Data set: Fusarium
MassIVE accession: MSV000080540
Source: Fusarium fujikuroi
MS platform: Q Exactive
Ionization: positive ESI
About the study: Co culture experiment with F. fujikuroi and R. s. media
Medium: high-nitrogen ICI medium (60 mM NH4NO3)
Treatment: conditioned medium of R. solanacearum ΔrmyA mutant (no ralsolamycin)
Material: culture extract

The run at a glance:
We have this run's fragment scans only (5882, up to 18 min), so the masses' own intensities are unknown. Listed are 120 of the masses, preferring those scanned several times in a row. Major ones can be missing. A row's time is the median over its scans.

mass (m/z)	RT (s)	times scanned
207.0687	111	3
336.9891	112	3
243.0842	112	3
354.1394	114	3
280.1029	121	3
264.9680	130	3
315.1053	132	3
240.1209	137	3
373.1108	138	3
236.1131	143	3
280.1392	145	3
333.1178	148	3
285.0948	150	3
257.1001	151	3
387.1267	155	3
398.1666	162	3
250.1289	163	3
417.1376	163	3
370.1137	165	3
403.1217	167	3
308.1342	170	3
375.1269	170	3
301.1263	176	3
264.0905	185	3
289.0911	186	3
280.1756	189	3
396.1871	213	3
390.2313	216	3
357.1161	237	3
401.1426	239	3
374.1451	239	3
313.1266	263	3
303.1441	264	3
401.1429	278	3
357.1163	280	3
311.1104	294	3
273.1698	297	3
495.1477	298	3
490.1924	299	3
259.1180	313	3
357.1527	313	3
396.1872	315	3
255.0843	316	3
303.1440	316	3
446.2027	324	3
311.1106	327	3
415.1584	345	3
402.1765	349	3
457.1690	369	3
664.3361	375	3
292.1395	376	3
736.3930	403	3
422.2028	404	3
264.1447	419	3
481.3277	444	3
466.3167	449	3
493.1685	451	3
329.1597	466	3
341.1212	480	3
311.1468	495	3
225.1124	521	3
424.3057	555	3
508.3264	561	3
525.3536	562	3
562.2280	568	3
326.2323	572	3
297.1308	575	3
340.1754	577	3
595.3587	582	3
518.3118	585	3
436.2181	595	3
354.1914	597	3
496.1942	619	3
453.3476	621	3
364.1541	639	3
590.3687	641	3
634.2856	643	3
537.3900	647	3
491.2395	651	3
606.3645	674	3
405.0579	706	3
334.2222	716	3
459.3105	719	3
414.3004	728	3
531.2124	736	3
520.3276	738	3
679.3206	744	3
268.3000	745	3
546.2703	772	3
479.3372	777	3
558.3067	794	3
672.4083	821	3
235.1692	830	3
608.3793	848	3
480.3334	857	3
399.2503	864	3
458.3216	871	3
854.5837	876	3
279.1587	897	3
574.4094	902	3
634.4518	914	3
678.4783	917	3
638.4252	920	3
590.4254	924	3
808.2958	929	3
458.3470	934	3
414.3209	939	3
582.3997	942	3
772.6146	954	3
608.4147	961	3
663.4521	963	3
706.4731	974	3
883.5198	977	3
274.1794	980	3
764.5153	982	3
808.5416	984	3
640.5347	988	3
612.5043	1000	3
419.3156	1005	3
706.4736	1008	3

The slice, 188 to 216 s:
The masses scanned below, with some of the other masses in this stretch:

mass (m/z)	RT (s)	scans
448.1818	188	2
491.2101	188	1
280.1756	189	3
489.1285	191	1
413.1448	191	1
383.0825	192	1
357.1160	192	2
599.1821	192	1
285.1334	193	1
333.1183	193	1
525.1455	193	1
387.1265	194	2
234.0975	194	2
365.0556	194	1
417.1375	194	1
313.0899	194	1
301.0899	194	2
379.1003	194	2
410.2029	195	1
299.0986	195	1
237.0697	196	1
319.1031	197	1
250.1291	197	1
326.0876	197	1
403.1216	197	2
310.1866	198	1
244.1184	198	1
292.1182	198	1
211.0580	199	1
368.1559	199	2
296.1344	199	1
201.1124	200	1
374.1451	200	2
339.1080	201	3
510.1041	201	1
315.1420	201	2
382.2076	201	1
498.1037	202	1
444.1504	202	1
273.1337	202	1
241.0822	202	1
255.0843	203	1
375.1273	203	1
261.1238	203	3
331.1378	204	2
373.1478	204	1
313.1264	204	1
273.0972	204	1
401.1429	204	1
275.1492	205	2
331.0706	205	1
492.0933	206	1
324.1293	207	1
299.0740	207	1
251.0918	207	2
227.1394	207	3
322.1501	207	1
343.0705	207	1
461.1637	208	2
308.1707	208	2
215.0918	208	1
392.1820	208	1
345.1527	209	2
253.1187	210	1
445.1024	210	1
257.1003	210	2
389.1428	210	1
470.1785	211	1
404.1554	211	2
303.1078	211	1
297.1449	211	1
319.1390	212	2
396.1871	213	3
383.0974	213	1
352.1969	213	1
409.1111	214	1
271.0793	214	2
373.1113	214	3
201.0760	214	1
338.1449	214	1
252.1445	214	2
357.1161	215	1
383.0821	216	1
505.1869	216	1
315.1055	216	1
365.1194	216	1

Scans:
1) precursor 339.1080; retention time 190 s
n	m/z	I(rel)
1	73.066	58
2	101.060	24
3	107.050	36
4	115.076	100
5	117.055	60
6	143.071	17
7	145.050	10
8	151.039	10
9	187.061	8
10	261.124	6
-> Tentative formulas, best first: C16H19O8+ 0.67; C17H15N4O4+ 0.21. If C16H19O8+: peaks explained: 151.039 C8H7O3+, 117.055 C5H9O3+, 115.076 C6H11O2+, 107.050 C7H7O+, 101.060 C5H9O2+, 73.066 C4H9O+.

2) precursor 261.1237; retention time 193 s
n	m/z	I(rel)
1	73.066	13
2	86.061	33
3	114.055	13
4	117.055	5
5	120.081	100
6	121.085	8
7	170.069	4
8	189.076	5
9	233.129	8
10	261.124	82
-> Assigned product ions: 120.081 C8H10N+, 114.055 C5H8NO2+, 86.061 C4H8NO+, 73.066 C4H9O+. Likely formula C14H16N2O3 ([M+H]+, ion C14H17N2O3+). Estimated probability 0.99.
Candidates for C14H16N2O3 [M+H]+, with the chance of each: cyclo(Phe-4-Hyp), O=C1C(Cc2ccccc2)N=C(O)C2CC(O)CN12, p=21%; cyclo(-L-Phe-D-6-Hyp), O=C1C(Cc2ccccc2)N=C(O)C2(O)CCCN12, p=16%; something else, p=63%

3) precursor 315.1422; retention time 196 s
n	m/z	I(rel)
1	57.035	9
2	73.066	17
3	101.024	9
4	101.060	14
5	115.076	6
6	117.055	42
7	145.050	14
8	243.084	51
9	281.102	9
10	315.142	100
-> Low-mass fragments fit 117.055 C5H9O3+, 101.060 C5H9O2+, 101.024 C4H5O3+, 73.066 C4H9O+, 57.035 C3H5O+.

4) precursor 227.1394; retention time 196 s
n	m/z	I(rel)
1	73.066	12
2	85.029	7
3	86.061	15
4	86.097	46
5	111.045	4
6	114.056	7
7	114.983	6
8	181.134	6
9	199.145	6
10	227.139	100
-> Assigned product ions: 86.097 C5H12N+, 86.061 C4H8NO+, 85.029 C4H5O2+, 73.066 C4H9O+. Likely formula C11H18N2O3 ([M+H]+, ion C11H19N2O3+). Estimated probability 0.96. Class: Carboxylic acids and derivatives.
Candidates for C11H18N2O3 [M+H]+, with the chance of each: CCC(C)C1NC(=O)C2C(O)CCN2C1=O, p=6%; CC(C)CC1NC(=O)C2C(O)CCN2C1=O, p=4%; something else, p=90%

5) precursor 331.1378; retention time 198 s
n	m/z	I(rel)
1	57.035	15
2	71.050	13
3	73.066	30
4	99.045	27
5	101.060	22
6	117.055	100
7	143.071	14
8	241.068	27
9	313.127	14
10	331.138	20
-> Low-mass fragments fit 117.055 C5H9O3+, 101.060 C5H9O2+, 99.045 C5H7O2+, 73.066 C4H9O+, 57.035 C3H5O+.

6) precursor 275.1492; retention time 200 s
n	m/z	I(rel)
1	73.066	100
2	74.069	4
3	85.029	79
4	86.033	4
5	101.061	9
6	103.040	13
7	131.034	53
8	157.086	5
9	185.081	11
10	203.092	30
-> Fragments: 131.034 C5H7O4+, 85.029 C4H5O2+, 73.066 C4H9O+. Ion formula probably C13H23O6+. Estimated probability 0.53.

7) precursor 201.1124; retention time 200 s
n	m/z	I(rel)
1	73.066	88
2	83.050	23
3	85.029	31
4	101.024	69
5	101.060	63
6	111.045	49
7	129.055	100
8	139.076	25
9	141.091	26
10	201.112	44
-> Fragments: 129.055 C6H9O3+, 73.066 C4H9O+. The ion is C10H17O4+. Estimated probability 0.97.

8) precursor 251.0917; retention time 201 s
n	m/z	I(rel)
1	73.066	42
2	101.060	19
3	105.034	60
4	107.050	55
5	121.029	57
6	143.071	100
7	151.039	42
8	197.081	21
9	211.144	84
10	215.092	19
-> Precursor loses C6H10O4 to 105.034. Low-mass fragments fit 101.060 C5H9O2+, 73.066 C4H9O+.

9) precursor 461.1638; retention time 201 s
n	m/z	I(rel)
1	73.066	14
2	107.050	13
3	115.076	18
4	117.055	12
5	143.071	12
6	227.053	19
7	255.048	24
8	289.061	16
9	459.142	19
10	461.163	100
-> Ion formula probably C18H30NaO12+. Another ion of the same compound would help confirm this. Estimated probability 0.64.

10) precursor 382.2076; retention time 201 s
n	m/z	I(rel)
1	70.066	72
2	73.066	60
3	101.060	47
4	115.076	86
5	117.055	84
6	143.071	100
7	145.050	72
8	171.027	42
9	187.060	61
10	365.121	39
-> Tentative formulas, best first: C16H32NO9+ 0.51. If C16H32NO9+: assigned ions: 117.055 C5H9O3+, 115.076 C6H11O2+.

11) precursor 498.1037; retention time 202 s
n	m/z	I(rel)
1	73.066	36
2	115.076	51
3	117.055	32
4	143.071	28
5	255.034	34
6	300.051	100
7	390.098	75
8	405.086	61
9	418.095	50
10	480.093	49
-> Tentative formulas, best first: C24H20NO11+ 0.80. If C24H20NO11+: peaks explained: 390.098 C22H16NO6+, 300.051 C15H10NO6+. Precursor loses H2O to 480.093.

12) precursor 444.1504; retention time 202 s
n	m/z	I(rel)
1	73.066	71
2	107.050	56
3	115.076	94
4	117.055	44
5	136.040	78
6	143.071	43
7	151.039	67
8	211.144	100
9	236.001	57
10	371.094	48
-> Low-mass fragments fit 117.055 C5H9O3+, 73.066 C4H9O+.

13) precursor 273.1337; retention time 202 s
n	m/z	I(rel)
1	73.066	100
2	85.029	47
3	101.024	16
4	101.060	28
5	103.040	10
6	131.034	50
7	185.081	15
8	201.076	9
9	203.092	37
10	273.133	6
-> Tentative formulas, best first: C13H21O6+ 0.78. If right, neutral C13H20O6, [M+H]+. If C13H21O6+: peaks explained: 203.092 C9H15O5+, 131.034 C5H7O4+, 85.029 C4H5O2+, 73.066 C4H9O+.

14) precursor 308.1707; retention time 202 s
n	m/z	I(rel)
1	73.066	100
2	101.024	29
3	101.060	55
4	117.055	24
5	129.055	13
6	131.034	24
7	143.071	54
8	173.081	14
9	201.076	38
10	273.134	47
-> Ion formula probably C13H26NO7+. A better scan would help confirm this. Estimated probability 0.70.

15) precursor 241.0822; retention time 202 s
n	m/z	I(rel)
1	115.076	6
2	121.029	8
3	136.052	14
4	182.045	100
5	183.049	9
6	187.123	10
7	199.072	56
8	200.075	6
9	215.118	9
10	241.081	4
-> Assigned ions: 199.072 C8H11N2O4+, 182.045 C8H8NO4+, 121.029 C7H5O2+, 115.076 C6H11O2+. Likely formula C10H12N2O5 ([M+H]+, ion C10H13N2O5+). Estimated probability 0.99. Class: Phenols.

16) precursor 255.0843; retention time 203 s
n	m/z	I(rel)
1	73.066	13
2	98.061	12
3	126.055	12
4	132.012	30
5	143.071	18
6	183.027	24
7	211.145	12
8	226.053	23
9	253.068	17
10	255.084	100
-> Low-mass fragments fit 73.066 C4H9O+.

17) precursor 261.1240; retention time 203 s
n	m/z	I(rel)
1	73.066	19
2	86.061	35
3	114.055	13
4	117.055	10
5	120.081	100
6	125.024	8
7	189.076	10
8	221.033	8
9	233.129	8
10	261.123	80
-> Assigned ions: 120.081 C8H10N+, 114.055 C5H8NO2+, 86.061 C4H8NO+, 73.066 C4H9O+. Likely formula C14H16N2O3 ([M+H]+, ion C14H17N2O3+). Estimated probability 0.97. Class: Carboxylic acids and derivatives.
Candidates for C14H16N2O3 [M+H]+, with the chance of each: cyclo(Phe-4-Hyp), O=C1C(Cc2ccccc2)N=C(O)C2CC(O)CN12, p=21%; cyclo(-L-Phe-D-6-Hyp), O=C1C(Cc2ccccc2)N=C(O)C2(O)CCCN12, p=16%; something else, p=63%

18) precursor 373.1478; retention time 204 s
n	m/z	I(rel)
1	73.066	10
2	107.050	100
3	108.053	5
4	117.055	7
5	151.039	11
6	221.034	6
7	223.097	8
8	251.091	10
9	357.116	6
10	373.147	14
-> Low-mass fragments fit 117.055 C5H9O3+, 73.066 C4H9O+.

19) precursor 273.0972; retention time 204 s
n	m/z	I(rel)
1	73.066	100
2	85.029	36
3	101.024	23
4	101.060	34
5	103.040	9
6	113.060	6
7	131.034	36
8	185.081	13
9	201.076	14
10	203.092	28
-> Ion formula probably C12H17O7+. Estimated probability 0.72.

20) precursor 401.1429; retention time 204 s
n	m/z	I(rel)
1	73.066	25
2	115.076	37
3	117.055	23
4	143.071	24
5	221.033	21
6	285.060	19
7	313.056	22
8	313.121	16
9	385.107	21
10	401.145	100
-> Low-mass fragments fit 117.055 C5H9O3+, 73.066 C4H9O+.

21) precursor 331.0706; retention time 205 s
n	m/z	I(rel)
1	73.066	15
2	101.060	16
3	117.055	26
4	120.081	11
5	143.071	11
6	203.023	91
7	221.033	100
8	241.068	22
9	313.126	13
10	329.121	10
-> Tentative formulas, best first: C11H15N4O6S+ 0.21. Low-mass fragments fit 120.081 C8H10N+, 117.055 C5H9O3+, 101.060 C5H9O2+, 73.066 C4H9O+.

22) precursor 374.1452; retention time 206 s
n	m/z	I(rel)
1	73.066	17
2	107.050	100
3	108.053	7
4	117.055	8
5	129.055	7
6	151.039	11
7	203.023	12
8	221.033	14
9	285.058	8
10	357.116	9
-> Tentative formulas, best first: C13H26N3NaO6P+ 0.24. Low-mass fragments fit 117.055 C5H9O3+, 73.066 C4H9O+.

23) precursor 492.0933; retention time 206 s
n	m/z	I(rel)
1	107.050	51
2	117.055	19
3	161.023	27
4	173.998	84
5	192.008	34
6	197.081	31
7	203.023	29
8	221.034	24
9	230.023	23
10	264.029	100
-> Low-mass fragments fit 117.055 C5H9O3+.

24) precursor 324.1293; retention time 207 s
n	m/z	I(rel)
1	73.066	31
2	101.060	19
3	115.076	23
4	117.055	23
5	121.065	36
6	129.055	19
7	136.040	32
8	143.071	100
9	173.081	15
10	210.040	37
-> Low-mass fragments fit 117.055 C5H9O3+, 101.060 C5H9O2+, 73.066 C4H9O+.

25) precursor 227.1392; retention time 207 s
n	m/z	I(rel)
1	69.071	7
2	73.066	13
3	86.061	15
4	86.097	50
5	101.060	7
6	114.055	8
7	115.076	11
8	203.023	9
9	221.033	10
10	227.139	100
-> Fragment formulas: 86.097 C5H12N+, 86.061 C4H8NO+. Likely formula C11H18N2O3 ([M+H]+, ion C11H19N2O3+). Estimated probability 0.93.
Candidates for C11H18N2O3 [M+H]+, with the chance of each: CCC(C)C1NC(=O)C2C(O)CCN2C1=O, p=6%; CC(C)CC1NC(=O)C2C(O)CCN2C1=O, p=4%; something else, p=90%

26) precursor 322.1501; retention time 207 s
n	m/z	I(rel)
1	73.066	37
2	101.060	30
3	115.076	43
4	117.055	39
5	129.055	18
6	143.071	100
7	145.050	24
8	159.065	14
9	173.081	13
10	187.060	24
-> Assigned ions: 117.055 C5H9O3+, 115.076 C6H11O2+, 73.066 C4H9O+. Ion formula probably C13H24NO8+. Estimated probability 0.67.

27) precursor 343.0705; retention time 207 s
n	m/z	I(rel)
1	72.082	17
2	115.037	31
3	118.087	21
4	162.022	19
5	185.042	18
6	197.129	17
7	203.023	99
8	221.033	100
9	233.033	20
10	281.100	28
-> Tentative formulas, best first: C12H15N4O6S+ 0.49. Low-mass fragments fit 118.087 C5H12NO2+, 72.082 C4H10N+.

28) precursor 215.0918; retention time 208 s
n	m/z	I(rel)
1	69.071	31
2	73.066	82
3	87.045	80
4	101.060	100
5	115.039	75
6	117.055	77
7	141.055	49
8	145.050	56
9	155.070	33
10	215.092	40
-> Peaks explained: 101.060 C5H9O2+, 73.066 C4H9O+. Level 4: C10H15O5+.

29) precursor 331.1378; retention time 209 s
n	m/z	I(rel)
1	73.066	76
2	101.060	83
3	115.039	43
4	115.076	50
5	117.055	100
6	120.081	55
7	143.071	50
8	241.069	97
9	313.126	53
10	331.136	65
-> Low-mass fragments fit 120.081 C8H10N+, 117.055 C5H9O3+, 115.039 C5H7O3+, 101.060 C5H9O2+, 73.066 C4H9O+. Often a marker: 120.081 (phenylalanine immonium); isomers are possible.

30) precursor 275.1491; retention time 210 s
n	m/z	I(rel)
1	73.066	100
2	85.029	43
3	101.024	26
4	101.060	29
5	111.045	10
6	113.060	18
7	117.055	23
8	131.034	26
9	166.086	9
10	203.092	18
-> Assigned ions: 85.029 C4H5O2+, 73.066 C4H9O+. Ion formula probably C13H23O6+. Estimated probability 0.53.

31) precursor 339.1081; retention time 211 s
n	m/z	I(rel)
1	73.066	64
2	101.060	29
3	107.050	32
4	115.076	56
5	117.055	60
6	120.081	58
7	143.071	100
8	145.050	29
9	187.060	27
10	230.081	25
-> Tentative formulas, best first: C17H15N4O4+ 0.23. Low-mass fragments fit 120.081 C8H10N+, 117.055 C5H9O3+, 101.060 C5H9O2+, 73.066 C4H9O+. Often a marker: 120.081 (phenylalanine immonium); isomers are possible.

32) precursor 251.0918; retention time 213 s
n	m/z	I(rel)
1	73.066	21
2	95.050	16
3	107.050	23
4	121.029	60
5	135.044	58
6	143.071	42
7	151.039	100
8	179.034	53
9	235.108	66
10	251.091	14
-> Ion formula probably C13H15O5+. Another ion of the same compound would help confirm this. Estimated probability 0.51.

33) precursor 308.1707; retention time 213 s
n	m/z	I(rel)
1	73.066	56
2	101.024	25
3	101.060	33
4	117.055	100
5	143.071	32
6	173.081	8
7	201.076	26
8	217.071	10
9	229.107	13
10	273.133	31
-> Tentative formulas, best first: C13H26NO7+ 0.67. If right, neutral C13H22O7, [M+NH4]+. If C13H26NO7+: fragment formulas: 117.055 C5H9O3+, 101.060 C5H9O2+, 73.066 C4H9O+.

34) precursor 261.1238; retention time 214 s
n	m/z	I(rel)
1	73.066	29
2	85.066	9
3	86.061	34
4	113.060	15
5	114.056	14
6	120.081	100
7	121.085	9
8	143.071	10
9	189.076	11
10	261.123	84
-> Fragment formulas: 120.081 C8H10N+, 86.061 C4H8NO+, 73.066 C4H9O+. Likely formula C14H16N2O3 ([M+H]+, ion C14H17N2O3+). Estimated probability 0.96.
Candidates for C14H16N2O3 [M+H]+, with the chance of each: cyclo(Phe-4-Hyp), O=C1C(Cc2ccccc2)N=C(O)C2CC(O)CN12, p=21%; cyclo(-L-Phe-D-6-Hyp), O=C1C(Cc2ccccc2)N=C(O)C2(O)CCCN12, p=16%; something else, p=63%

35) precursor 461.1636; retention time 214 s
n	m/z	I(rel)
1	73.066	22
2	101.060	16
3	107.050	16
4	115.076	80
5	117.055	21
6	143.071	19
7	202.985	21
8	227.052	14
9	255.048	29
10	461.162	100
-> Ion formula probably C18H30NaO12+. Another ion of the same compound would help confirm this. Estimated probability 0.63.

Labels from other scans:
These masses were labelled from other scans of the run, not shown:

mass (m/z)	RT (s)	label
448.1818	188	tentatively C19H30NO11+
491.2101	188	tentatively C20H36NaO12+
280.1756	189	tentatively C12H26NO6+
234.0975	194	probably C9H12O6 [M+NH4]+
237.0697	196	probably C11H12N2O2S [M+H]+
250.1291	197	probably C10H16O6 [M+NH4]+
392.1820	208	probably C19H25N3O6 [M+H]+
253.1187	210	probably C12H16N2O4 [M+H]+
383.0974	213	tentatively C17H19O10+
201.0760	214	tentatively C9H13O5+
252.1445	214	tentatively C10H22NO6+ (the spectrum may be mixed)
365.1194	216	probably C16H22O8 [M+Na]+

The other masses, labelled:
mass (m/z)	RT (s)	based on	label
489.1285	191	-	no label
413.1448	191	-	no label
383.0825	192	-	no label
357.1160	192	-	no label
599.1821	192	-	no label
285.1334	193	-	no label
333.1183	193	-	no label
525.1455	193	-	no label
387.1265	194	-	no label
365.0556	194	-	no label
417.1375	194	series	probably an ethoxylated polymer, in a series with steps of C2H4O
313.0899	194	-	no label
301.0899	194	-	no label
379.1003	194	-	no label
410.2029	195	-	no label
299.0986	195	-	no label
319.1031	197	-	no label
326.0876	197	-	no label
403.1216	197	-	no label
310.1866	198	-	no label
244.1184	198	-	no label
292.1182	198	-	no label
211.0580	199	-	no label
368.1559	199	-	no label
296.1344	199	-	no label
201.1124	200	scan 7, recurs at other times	C10H17O4+ (perhaps background, or a peak's tail)
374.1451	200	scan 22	no label
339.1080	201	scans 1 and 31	no label
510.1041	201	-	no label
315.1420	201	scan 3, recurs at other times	no label (perhaps background, or a peak's tail)
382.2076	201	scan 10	no label
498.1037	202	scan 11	no label
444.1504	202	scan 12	no label
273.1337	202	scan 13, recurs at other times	no label (perhaps background, or a peak's tail)
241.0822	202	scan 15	probably C10H12N2O5 [M+H]+
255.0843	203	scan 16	no label
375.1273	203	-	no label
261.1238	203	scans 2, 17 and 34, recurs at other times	probably C14H16N2O3 [M+H]+ (perhaps background, or a peak's tail)
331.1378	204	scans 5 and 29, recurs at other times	no label (perhaps background, or a peak's tail)
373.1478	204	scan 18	no label
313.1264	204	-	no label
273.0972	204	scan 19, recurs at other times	tentatively C12H17O7+ (perhaps background, or a peak's tail)
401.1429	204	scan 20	no label
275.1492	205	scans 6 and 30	tentatively C13H23O6+
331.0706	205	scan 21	no label
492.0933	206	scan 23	no label
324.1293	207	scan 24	no label
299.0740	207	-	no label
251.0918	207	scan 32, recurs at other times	tentatively C13H15O5+ (perhaps background, or a peak's tail)
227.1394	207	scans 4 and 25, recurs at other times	probably C11H18N2O3 [M+H]+ (perhaps background, or a peak's tail)
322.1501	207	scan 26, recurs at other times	tentatively C13H24NO8+ (perhaps background, or a peak's tail)
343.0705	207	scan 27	no label
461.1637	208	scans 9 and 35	tentatively C18H30NaO12+, in a PEG-type series, so probably a contaminant
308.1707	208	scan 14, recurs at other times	tentatively C13H26NO7+ (perhaps background, or a peak's tail)
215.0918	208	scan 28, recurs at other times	C10H15O5+ (perhaps background, or a peak's tail)
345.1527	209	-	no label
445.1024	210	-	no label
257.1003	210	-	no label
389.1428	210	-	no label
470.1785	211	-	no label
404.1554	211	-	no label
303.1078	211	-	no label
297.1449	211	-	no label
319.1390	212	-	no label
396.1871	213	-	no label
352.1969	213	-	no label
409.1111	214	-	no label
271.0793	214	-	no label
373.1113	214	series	probably an ethoxylated polymer, in a series with steps of C2H4O
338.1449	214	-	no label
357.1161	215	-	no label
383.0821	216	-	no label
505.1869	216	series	probably an ethoxylated polymer, in a series with steps of C2H4O
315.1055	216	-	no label